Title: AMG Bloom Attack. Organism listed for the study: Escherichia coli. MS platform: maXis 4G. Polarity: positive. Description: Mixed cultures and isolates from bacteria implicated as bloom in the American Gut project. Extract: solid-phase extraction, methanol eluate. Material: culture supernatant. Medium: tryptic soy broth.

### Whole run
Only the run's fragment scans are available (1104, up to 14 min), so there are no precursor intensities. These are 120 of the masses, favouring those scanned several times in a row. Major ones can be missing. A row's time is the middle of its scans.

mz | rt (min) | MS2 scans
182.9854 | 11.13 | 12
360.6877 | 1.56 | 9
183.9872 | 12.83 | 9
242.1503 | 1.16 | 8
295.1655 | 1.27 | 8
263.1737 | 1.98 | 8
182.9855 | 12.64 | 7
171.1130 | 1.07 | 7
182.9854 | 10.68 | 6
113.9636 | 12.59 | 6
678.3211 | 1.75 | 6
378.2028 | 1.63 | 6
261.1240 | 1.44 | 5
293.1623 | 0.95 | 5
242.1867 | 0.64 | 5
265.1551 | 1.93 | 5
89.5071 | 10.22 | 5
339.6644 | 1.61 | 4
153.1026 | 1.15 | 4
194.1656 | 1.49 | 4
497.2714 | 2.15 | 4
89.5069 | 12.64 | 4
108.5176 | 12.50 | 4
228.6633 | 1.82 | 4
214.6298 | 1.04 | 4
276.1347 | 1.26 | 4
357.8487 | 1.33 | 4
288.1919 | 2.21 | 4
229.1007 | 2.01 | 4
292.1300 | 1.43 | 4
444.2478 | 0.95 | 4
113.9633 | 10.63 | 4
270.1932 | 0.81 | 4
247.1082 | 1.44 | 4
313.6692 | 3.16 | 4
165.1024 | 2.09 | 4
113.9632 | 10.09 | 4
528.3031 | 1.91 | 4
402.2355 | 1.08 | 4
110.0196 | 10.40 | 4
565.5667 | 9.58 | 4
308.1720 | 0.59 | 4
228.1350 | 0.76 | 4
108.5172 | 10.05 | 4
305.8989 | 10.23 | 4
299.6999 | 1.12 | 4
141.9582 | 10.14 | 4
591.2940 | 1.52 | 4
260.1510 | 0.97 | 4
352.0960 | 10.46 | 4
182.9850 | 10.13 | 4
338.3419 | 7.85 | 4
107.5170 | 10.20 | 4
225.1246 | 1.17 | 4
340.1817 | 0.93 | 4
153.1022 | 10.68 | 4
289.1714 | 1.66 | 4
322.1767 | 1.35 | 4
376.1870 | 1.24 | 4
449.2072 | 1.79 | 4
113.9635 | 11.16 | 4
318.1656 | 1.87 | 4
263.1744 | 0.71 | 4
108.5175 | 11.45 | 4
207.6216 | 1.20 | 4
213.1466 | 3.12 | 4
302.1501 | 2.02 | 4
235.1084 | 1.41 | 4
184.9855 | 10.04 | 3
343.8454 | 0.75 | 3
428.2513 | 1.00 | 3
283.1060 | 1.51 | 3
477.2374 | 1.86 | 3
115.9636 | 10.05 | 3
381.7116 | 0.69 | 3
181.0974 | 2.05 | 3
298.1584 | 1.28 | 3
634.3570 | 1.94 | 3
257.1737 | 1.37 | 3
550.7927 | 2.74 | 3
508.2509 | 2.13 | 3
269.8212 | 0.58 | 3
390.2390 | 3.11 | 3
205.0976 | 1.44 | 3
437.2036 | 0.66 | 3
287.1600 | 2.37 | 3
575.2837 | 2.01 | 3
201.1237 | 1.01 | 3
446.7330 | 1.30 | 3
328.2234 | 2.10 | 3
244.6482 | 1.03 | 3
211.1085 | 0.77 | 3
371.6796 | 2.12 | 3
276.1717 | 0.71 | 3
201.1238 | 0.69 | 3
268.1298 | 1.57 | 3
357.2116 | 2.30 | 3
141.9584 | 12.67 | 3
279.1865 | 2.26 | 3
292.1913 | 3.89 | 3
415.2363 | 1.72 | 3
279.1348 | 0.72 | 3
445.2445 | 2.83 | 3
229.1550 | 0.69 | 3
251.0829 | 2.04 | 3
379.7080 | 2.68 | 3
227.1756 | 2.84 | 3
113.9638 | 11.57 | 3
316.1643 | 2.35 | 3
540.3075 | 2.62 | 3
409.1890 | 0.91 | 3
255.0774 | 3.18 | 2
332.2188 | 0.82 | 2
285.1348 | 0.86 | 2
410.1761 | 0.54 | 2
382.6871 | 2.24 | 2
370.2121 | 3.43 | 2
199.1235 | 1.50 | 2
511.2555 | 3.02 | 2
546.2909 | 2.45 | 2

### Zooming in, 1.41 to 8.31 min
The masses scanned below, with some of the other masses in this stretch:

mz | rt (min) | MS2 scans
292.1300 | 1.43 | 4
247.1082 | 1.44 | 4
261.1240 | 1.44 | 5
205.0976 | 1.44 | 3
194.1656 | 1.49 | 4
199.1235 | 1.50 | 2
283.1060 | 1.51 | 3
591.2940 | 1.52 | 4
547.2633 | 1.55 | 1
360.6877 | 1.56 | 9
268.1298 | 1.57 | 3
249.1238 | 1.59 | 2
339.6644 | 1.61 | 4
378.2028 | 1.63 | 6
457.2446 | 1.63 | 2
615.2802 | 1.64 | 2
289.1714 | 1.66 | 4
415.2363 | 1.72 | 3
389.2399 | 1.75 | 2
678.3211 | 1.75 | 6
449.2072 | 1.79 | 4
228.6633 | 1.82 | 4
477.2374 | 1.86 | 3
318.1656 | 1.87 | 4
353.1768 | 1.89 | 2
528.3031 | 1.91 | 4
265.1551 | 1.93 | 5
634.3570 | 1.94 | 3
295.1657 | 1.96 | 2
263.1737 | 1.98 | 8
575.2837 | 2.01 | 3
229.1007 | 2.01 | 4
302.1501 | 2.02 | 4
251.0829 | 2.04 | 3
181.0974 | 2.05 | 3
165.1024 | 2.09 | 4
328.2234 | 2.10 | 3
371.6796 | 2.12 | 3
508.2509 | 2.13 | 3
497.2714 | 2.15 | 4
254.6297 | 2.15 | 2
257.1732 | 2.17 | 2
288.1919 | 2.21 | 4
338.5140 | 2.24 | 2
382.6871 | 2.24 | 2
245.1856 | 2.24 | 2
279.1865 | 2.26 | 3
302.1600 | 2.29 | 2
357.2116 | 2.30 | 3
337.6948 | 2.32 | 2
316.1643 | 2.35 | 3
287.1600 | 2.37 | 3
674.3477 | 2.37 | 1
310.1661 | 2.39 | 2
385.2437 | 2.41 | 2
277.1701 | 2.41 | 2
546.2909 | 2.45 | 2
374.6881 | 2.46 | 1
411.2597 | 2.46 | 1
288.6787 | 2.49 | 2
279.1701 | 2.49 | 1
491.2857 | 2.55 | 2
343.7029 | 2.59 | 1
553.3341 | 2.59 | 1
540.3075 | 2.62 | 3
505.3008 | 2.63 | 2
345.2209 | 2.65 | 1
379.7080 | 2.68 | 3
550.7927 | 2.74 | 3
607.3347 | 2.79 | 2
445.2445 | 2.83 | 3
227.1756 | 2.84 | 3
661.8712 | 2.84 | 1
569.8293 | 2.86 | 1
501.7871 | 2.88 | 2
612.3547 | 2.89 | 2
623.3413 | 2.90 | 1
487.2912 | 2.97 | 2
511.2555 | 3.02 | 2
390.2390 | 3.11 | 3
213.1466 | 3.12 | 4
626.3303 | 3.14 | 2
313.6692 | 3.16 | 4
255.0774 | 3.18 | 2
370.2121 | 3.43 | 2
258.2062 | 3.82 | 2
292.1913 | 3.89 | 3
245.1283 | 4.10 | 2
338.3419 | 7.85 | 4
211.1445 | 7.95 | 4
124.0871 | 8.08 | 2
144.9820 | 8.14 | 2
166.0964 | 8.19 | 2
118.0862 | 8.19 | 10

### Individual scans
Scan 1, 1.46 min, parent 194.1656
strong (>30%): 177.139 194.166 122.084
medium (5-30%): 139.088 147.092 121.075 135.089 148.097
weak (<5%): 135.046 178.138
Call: Ion C11H20N3+, likely [M+H]+ of C11H19N3; structure open. This scan alone may not settle the call.
Assigned peaks: 121.075 C7H9N2+ (loss of C4H11N) | 177.139 C11H17N2+ (loss of NH3) | 194.166 precursor

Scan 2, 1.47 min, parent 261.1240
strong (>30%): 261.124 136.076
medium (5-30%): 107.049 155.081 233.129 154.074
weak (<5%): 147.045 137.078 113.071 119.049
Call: Formula C14H16N2O3, ion [M+H]+. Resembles cyclo(tyrosyl-prolyl) (O=C1C(Cc2ccc(O)cc2)N=C(O)C2CCCN12) but not peak for peak; possibly an isomer. Belongs to Organic acids and derivatives > Carboxylic acids and derivatives.
Assigned peaks: 107.049 C7H7O+ | 113.071 C5H9N2O+ | 119.049 C8H7O+ | 136.076 C8H10NO+ | 147.045 C9H7O2+ | 155.081 C7H11N2O2+ | 233.129 C13H17N2O2+ (loss of CO) | 261.124 precursor

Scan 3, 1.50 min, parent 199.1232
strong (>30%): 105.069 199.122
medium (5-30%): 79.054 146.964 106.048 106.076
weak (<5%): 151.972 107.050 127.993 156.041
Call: Composition C13H15N2+; not identified further. This scan alone may not settle the call.
Assigned peaks: 79.054 C6H7+ | 105.069 C8H9+ (loss of C5H6N2) | 199.122 precursor
Possible structures (probability): 1-[(3-methylphenyl)methyl]pyridin-1-ium-2-amine, Cc1cccc(C[n+]2ccccc2N)c1 as [M]+ (0.40) | 1-[(3-methylphenyl)methyl]pyridin-4-imine, Cc1cccc(Cn2ccc(=N)cc2)c1 as [M+H]+ (0.11) | 1-[(2-methylphenyl)methyl]pyridin-4-imine, Cc1ccccc1Cn1ccc(=N)cc1 as [M+H]+ (0.07) | something else (0.42)

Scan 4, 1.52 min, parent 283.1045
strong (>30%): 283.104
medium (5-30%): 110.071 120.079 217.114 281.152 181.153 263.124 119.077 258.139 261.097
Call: Comes out with scan 2, and the two masses fit one molecule, C14H16N2O3, as [M+H]+ there and [M+Na]+ here. That would make the ion C14H16N2NaO3+.

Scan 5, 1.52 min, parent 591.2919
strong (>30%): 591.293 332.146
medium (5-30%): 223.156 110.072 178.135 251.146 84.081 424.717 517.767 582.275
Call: Fragments with one fitting formula: 84.081 C5H10N+. Commonly read as 84.081 (lysine or pipecolate immonium), though other structures fit.

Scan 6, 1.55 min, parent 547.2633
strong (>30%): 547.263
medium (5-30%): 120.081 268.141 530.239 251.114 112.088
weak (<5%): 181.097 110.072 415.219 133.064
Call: Ion C24H35N8O7+, likely [M+H]+ of C24H34N8O7; structure open. Class: Polypeptides.
Assigned peaks: 110.072 C5H8N3+ | 112.088 C5H10N3+ | 120.081 C8H10N+ | 133.064 C9H9O+ | 181.097 C9H13N2O2+ | 415.219 C19H27N8O3+ | 530.239 C24H32N7O7+ (loss of NH3) | 547.263 precursor
Possible structures for C24H34N8O7 [M+H]+ (probability): N=C(N)NCCCC(NC(=O)C1CCC(=O)N1)C(=O)NC(Cc1ccccc1)C(=O)NC(CC(N)=O)C(=O)O (in silico) (0.17) | something else (0.83)

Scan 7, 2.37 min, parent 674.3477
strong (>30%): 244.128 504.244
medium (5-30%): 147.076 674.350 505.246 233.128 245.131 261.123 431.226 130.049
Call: [M+H]+ of C32H47N7O9; a weak lead is CC(N)C(=O)NC(C(=O)N1CCCC1C(=O)NC(Cc1ccc(O)cc1)C(=O)N1CCCC1C(=O)NC(CCC(N)=O)C(=O)O)C(C)C or something close to it.
Assigned peaks: 130.049 C5H8NO3+ | 147.076 C5H11N2O3+ | 233.128 C13H17N2O2+ | 261.123 C14H17N2O3+ | 674.350 precursor

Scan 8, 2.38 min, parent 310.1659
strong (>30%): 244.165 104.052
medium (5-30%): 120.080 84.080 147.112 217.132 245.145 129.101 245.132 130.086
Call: Tentative composition C16H24NO5+. Possibly formed in the source.

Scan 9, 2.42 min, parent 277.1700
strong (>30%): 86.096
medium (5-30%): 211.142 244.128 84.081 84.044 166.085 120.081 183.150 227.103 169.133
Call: Fragments with one fitting formula: 120.081 C8H10N+, 86.096 C5H12N+, 84.081 C5H10N+. Commonly read as 86.096 (leucine or isoleucine immonium), though other structures fit.

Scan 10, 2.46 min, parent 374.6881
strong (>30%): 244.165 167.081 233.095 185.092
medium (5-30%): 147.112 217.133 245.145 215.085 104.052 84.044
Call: Unassigned.

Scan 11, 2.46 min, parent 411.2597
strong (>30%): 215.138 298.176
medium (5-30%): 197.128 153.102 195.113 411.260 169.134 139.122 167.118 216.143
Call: Ion C20H35N4O5+, likely [M+H]+ of C20H34N4O5; structure open.
Assigned peaks: 139.122 C8H15N2+ | 153.102 C8H13N2O+ | 167.118 C9H15N2O+ | 169.134 C9H17N2O+ | 195.113 C10H15N2O2+ | 197.128 C10H17N2O2+ | 215.138 C10H19N2O3+ | 298.176 C14H24N3O4+ | 411.260 precursor

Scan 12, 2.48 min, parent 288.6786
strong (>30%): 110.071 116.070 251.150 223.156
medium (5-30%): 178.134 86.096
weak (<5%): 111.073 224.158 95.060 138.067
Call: Fragments with one fitting formula: 86.096 C5H12N+. Commonly read as 86.096 (leucine or isoleucine immonium), though other structures fit.

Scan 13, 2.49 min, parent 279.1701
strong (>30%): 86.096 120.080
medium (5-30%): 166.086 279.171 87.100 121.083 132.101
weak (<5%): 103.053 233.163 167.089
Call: [M+H]+ of C15H22N2O3; probably H-Ile-Phe, CCC(C)C(N)C(=O)NC(Cc1ccccc1)C(=O)O or a near isomer. Class: Carboxylic acids and derivatives.
Assigned peaks: 86.096 C5H12N+ | 120.080 C8H10N+ | 132.101 C6H14NO2+ | 166.086 C9H12NO2+ | 279.171 precursor
Possible structures for C15H22N2O3 [M+H]+ (probability): H-Ile-Phe, CCC(C)C(N)C(=O)NC(Cc1ccccc1)C(=O)O (0.35) | H-Leu-Phe-OH, CC(C)CC(N)C(=O)NC(Cc1ccccc1)C(=O)O (0.22) | something else (0.43)

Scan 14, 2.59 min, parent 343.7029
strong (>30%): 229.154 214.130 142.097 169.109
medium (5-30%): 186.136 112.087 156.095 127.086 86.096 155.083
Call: Fragments with one fitting formula: 86.096 C5H12N+. Commonly read as 86.096 (leucine or isoleucine immonium), though other structures fit.

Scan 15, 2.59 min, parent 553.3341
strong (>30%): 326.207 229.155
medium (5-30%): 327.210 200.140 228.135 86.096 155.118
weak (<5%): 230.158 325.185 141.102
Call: [M+H]+ of C26H44N6O7; a weak lead is CCC(C)C(NC(=O)C(N)CC(N)=O)C(=O)N1CCCC1C(=O)N1CCCC1C(=O)NC(CC(C)C)C(=O)O or something close to it. Class: Polypeptides.
Assigned peaks: 86.096 C5H12N+ | 155.118 C8H15N2O+ | 200.140 C9H18N3O2+ | 228.135 C10H18N3O3+ | 229.155 C11H21N2O3+

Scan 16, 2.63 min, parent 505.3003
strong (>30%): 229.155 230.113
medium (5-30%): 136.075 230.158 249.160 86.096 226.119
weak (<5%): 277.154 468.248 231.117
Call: Ion C26H41N4O6+, likely [M+H]+ of C26H40N4O6; structure open.
Assigned peaks: 86.096 C5H12N+ | 136.075 C8H10NO+ | 226.119 C10H16N3O3+ | 229.155 C11H21N2O3+ | 230.113 C9H16N3O4+ | 249.160 C14H21N2O2+

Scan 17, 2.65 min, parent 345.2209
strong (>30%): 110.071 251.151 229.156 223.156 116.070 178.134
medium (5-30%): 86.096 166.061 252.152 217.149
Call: Probably not a sample metabolite as such: magnesium adduct ion, MgC13H34N2O5Na+.

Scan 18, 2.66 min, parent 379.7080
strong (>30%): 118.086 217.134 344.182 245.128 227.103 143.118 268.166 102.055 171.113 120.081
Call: Fragments with one fitting formula: 120.081 C8H10N+, 118.086 C5H12NO2+, 102.055 C4H8NO2+. Commonly read as 120.081 (phenylalanine immonium), though other structures fit.

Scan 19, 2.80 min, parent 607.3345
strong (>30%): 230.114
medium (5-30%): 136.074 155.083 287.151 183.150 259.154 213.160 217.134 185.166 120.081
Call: Fragments with one fitting formula: 120.081 C8H10N+.

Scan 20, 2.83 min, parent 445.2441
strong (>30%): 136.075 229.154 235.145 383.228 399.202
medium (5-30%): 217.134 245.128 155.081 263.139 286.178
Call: Precursor loses C2H6O to 399.202. Ranked ion formulas (unconfirmed): C23H33N4O5+ 0.10.

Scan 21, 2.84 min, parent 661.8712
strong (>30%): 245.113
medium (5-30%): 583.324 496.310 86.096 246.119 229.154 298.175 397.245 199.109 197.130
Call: Fragments with one fitting formula: 86.096 C5H12N+. Commonly read as 86.096 (leucine or isoleucine immonium), though other structures fit.

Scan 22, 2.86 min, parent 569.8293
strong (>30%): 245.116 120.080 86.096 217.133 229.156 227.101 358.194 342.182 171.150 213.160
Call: Fragments with one fitting formula: 86.096 C5H12N+. Commonly read as 86.096 (leucine or isoleucine immonium), though other structures fit.

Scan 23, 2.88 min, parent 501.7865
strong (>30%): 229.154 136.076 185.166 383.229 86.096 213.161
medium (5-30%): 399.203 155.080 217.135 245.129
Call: Fragments with one fitting formula: 86.096 C5H12N+. Commonly read as 86.096 (leucine or isoleucine immonium), though other structures fit.

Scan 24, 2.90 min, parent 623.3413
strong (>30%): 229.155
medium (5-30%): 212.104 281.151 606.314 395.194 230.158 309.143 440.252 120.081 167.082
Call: Ion C29H47N6O9+, likely [M+H]+ of C29H46N6O9; structure open.
Assigned peaks: 120.081 C8H10N+ | 167.082 C8H11N2O2+ | 229.155 C11H21N2O3+ | 395.194 C18H27N4O6+ | 606.314 C29H44N5O9+ (loss of NH3)

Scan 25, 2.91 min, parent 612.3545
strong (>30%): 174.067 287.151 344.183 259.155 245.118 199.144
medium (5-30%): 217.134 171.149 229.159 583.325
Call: Not annotated.

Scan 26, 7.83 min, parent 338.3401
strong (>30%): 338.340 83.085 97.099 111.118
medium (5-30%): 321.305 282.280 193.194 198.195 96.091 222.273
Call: Tentatively the lipid FA 22:1 amide (C22H43NO, [M+H]+). This scan alone may not settle the call.
Assigned peaks: 83.085 C6H11+ | 97.099 C7H13+ | 111.118 C8H15+ | 193.194 C14H25+ | 282.280 C18H36NO+ (loss of C4H8) | 338.340 precursor

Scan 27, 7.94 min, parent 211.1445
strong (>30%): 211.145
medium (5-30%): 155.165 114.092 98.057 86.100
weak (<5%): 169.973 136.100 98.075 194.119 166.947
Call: Ion C11H19N2O2+, likely [M+H]+ of C11H18N2O2; structure open.

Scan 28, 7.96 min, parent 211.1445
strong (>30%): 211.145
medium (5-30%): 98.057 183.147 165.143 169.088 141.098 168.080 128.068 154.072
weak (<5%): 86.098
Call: Ion C11H19N2O2+, likely [M+H]+ of C11H18N2O2; structure open.

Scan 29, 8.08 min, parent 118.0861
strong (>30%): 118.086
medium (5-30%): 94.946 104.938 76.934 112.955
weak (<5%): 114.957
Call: Tentative composition C5H12NO2+.

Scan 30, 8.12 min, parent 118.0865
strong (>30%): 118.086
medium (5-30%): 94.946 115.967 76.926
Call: Tentative composition C5H12NO2+.

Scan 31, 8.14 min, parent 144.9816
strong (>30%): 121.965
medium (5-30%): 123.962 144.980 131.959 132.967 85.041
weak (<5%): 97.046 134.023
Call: Likely inorganic or metal-containing ion.

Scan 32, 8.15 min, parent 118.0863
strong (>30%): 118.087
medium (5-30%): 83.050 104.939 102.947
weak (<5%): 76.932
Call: Composition C5H12NO2+; not identified further.

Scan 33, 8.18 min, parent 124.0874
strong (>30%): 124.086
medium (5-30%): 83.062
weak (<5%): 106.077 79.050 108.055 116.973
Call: Tentative composition C6H10N3+.
Assigned peaks: 83.062 C4H7N2+ (loss of C2H3N) | 108.055 C5H6N3+ (loss of CH4) | 124.086 precursor

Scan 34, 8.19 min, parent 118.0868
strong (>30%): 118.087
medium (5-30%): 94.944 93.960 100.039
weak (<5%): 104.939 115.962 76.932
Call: Tentative composition C5H12NO2+.

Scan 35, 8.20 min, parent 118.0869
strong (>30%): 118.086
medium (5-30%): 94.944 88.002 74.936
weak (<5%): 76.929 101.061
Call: Tentative composition C5H12NO2+.

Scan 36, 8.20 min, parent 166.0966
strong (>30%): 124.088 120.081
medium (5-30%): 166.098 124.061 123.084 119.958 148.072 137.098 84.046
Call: Ion C8H12N3O+, likely [M+H]+ of C8H11N3O; structure open.

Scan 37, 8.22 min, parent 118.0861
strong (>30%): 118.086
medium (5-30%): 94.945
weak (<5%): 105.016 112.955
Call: Composition C5H12NO2+; not identified further.

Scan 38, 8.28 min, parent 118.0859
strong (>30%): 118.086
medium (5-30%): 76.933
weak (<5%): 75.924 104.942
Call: Tentative composition C5H12NO2+.

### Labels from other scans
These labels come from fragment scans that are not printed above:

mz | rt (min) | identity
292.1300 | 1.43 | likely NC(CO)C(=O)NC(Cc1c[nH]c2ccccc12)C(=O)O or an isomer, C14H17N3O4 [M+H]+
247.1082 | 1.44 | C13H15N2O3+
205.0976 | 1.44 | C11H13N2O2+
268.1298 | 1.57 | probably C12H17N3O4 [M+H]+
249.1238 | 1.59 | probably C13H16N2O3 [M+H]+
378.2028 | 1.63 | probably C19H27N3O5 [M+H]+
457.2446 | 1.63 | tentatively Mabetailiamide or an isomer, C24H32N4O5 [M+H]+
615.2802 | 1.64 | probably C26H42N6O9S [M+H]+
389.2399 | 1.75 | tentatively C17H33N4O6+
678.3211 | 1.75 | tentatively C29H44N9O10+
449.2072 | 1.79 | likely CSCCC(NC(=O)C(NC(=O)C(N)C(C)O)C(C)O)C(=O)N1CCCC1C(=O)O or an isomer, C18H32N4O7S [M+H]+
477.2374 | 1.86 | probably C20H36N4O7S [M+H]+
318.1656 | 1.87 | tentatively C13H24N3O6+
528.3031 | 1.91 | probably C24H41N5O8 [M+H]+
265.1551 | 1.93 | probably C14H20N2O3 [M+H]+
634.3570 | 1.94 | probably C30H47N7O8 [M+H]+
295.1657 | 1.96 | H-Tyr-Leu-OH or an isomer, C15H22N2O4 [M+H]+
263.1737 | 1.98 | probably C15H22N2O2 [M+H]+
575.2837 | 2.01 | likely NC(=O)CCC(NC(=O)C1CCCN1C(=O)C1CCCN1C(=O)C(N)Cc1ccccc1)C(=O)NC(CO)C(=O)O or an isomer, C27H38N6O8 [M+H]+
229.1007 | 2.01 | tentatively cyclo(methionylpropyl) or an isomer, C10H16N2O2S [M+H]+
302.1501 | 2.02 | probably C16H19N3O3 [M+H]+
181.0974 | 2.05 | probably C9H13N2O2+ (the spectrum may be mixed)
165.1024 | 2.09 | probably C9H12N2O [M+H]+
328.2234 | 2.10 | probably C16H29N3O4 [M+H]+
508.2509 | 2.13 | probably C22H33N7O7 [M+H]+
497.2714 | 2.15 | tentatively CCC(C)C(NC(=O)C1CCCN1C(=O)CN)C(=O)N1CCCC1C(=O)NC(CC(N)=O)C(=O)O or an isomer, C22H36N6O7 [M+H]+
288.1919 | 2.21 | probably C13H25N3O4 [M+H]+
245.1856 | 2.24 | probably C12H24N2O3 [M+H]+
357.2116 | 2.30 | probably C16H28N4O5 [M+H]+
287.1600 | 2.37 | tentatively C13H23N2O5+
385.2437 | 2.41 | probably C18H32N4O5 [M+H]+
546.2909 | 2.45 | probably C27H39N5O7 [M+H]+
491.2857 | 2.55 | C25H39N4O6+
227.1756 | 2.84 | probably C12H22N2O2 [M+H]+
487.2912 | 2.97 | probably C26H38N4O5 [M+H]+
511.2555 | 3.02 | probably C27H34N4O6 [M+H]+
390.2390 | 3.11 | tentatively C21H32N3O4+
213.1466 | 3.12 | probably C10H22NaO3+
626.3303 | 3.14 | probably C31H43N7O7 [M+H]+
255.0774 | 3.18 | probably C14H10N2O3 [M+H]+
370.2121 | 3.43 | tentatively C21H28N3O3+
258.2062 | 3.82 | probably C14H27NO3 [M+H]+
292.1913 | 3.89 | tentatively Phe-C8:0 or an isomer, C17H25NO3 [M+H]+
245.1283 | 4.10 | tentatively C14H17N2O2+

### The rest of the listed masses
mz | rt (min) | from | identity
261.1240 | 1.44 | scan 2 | tentatively cyclo(tyrosyl-prolyl) or an isomer, C14H16N2O3 [M+H]+
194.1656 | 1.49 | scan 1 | probably C11H19N3 [M+H]+
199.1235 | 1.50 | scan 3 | probably C13H15N2+
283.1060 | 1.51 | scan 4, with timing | probably [M+Na]+ of the molecule that gives 261.1240 (tentatively cyclo(tyrosyl-prolyl) or an isomer)
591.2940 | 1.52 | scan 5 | unassigned
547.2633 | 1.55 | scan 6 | probably C24H34N8O7 [M+H]+
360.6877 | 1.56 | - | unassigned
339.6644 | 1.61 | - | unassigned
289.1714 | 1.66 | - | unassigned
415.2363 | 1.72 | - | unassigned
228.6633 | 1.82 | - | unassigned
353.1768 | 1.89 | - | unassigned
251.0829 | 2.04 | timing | probably [M+Na]+ of the molecule that gives 229.1007 (tentatively cyclo(methionylpropyl) or an isomer)
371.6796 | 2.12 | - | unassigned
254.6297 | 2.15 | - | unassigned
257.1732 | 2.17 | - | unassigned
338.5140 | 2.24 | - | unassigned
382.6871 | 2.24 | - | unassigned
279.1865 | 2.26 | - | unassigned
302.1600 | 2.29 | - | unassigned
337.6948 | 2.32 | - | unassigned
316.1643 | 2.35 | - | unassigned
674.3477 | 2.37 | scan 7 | tentatively CC(N)C(=O)NC(C(=O)N1CCCC1C(=O)NC(Cc1ccc(O)cc1)C(=O)N1CCCC1C(=O)NC(CCC(N)=O)C(=O)O)C(C)C or an isomer, C32H47N7O9 [M+H]+
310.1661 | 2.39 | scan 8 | tentatively C16H24NO5+
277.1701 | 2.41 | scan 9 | unassigned
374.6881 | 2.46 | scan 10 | unassigned
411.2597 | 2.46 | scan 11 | probably C20H34N4O5 [M+H]+
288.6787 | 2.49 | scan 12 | unassigned
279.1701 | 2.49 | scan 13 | likely H-Ile-Phe or an isomer, C15H22N2O3 [M+H]+
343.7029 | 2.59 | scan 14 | unassigned
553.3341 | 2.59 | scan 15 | tentatively CCC(C)C(NC(=O)C(N)CC(N)=O)C(=O)N1CCCC1C(=O)N1CCCC1C(=O)NC(CC(C)C)C(=O)O or an isomer, C26H44N6O7 [M+H]+
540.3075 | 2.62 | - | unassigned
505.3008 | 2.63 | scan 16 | probably C26H40N4O6 [M+H]+
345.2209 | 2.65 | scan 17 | probably a magnesium adduct ion
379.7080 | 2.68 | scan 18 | unassigned
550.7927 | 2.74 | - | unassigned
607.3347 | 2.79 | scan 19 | unassigned
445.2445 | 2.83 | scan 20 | unassigned
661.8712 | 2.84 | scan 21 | unassigned
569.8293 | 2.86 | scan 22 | unassigned
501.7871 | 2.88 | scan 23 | unassigned
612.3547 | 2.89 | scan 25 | unassigned
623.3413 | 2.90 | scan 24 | probably C29H46N6O9 [M+H]+
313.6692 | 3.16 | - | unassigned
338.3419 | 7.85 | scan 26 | tentatively FA 22:1 amide, C22H43NO [M+H]+, usually a lab contaminant
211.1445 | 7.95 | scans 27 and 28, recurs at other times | probably C11H18N2O2 [M+H]+ (perhaps background, or a peak's tail)
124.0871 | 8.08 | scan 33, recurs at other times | tentatively C6H10N3+ (perhaps background, or a peak's tail)
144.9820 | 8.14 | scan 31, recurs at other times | probably an inorganic or metal-containing ion (perhaps background, or a peak's tail)
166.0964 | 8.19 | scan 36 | probably C8H11N3O [M+H]+
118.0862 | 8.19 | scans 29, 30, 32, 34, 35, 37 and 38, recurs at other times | tentatively C5H12NO2+ (perhaps background, or a peak's tail)

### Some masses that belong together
- At 1.44 min, 2 masses probably come from one molecule, tentatively cyclo(tyrosyl-prolyl) or an isomer (C14H16N2O3): 261.1240 [M+H]+ and 283.1060 [M+Na]+.
- At 2.01 min, 2 masses probably come from one molecule, tentatively cyclo(methionylpropyl) or an isomer (C10H16N2O2S): 229.1007 [M+H]+ and 251.0829 [M+Na]+.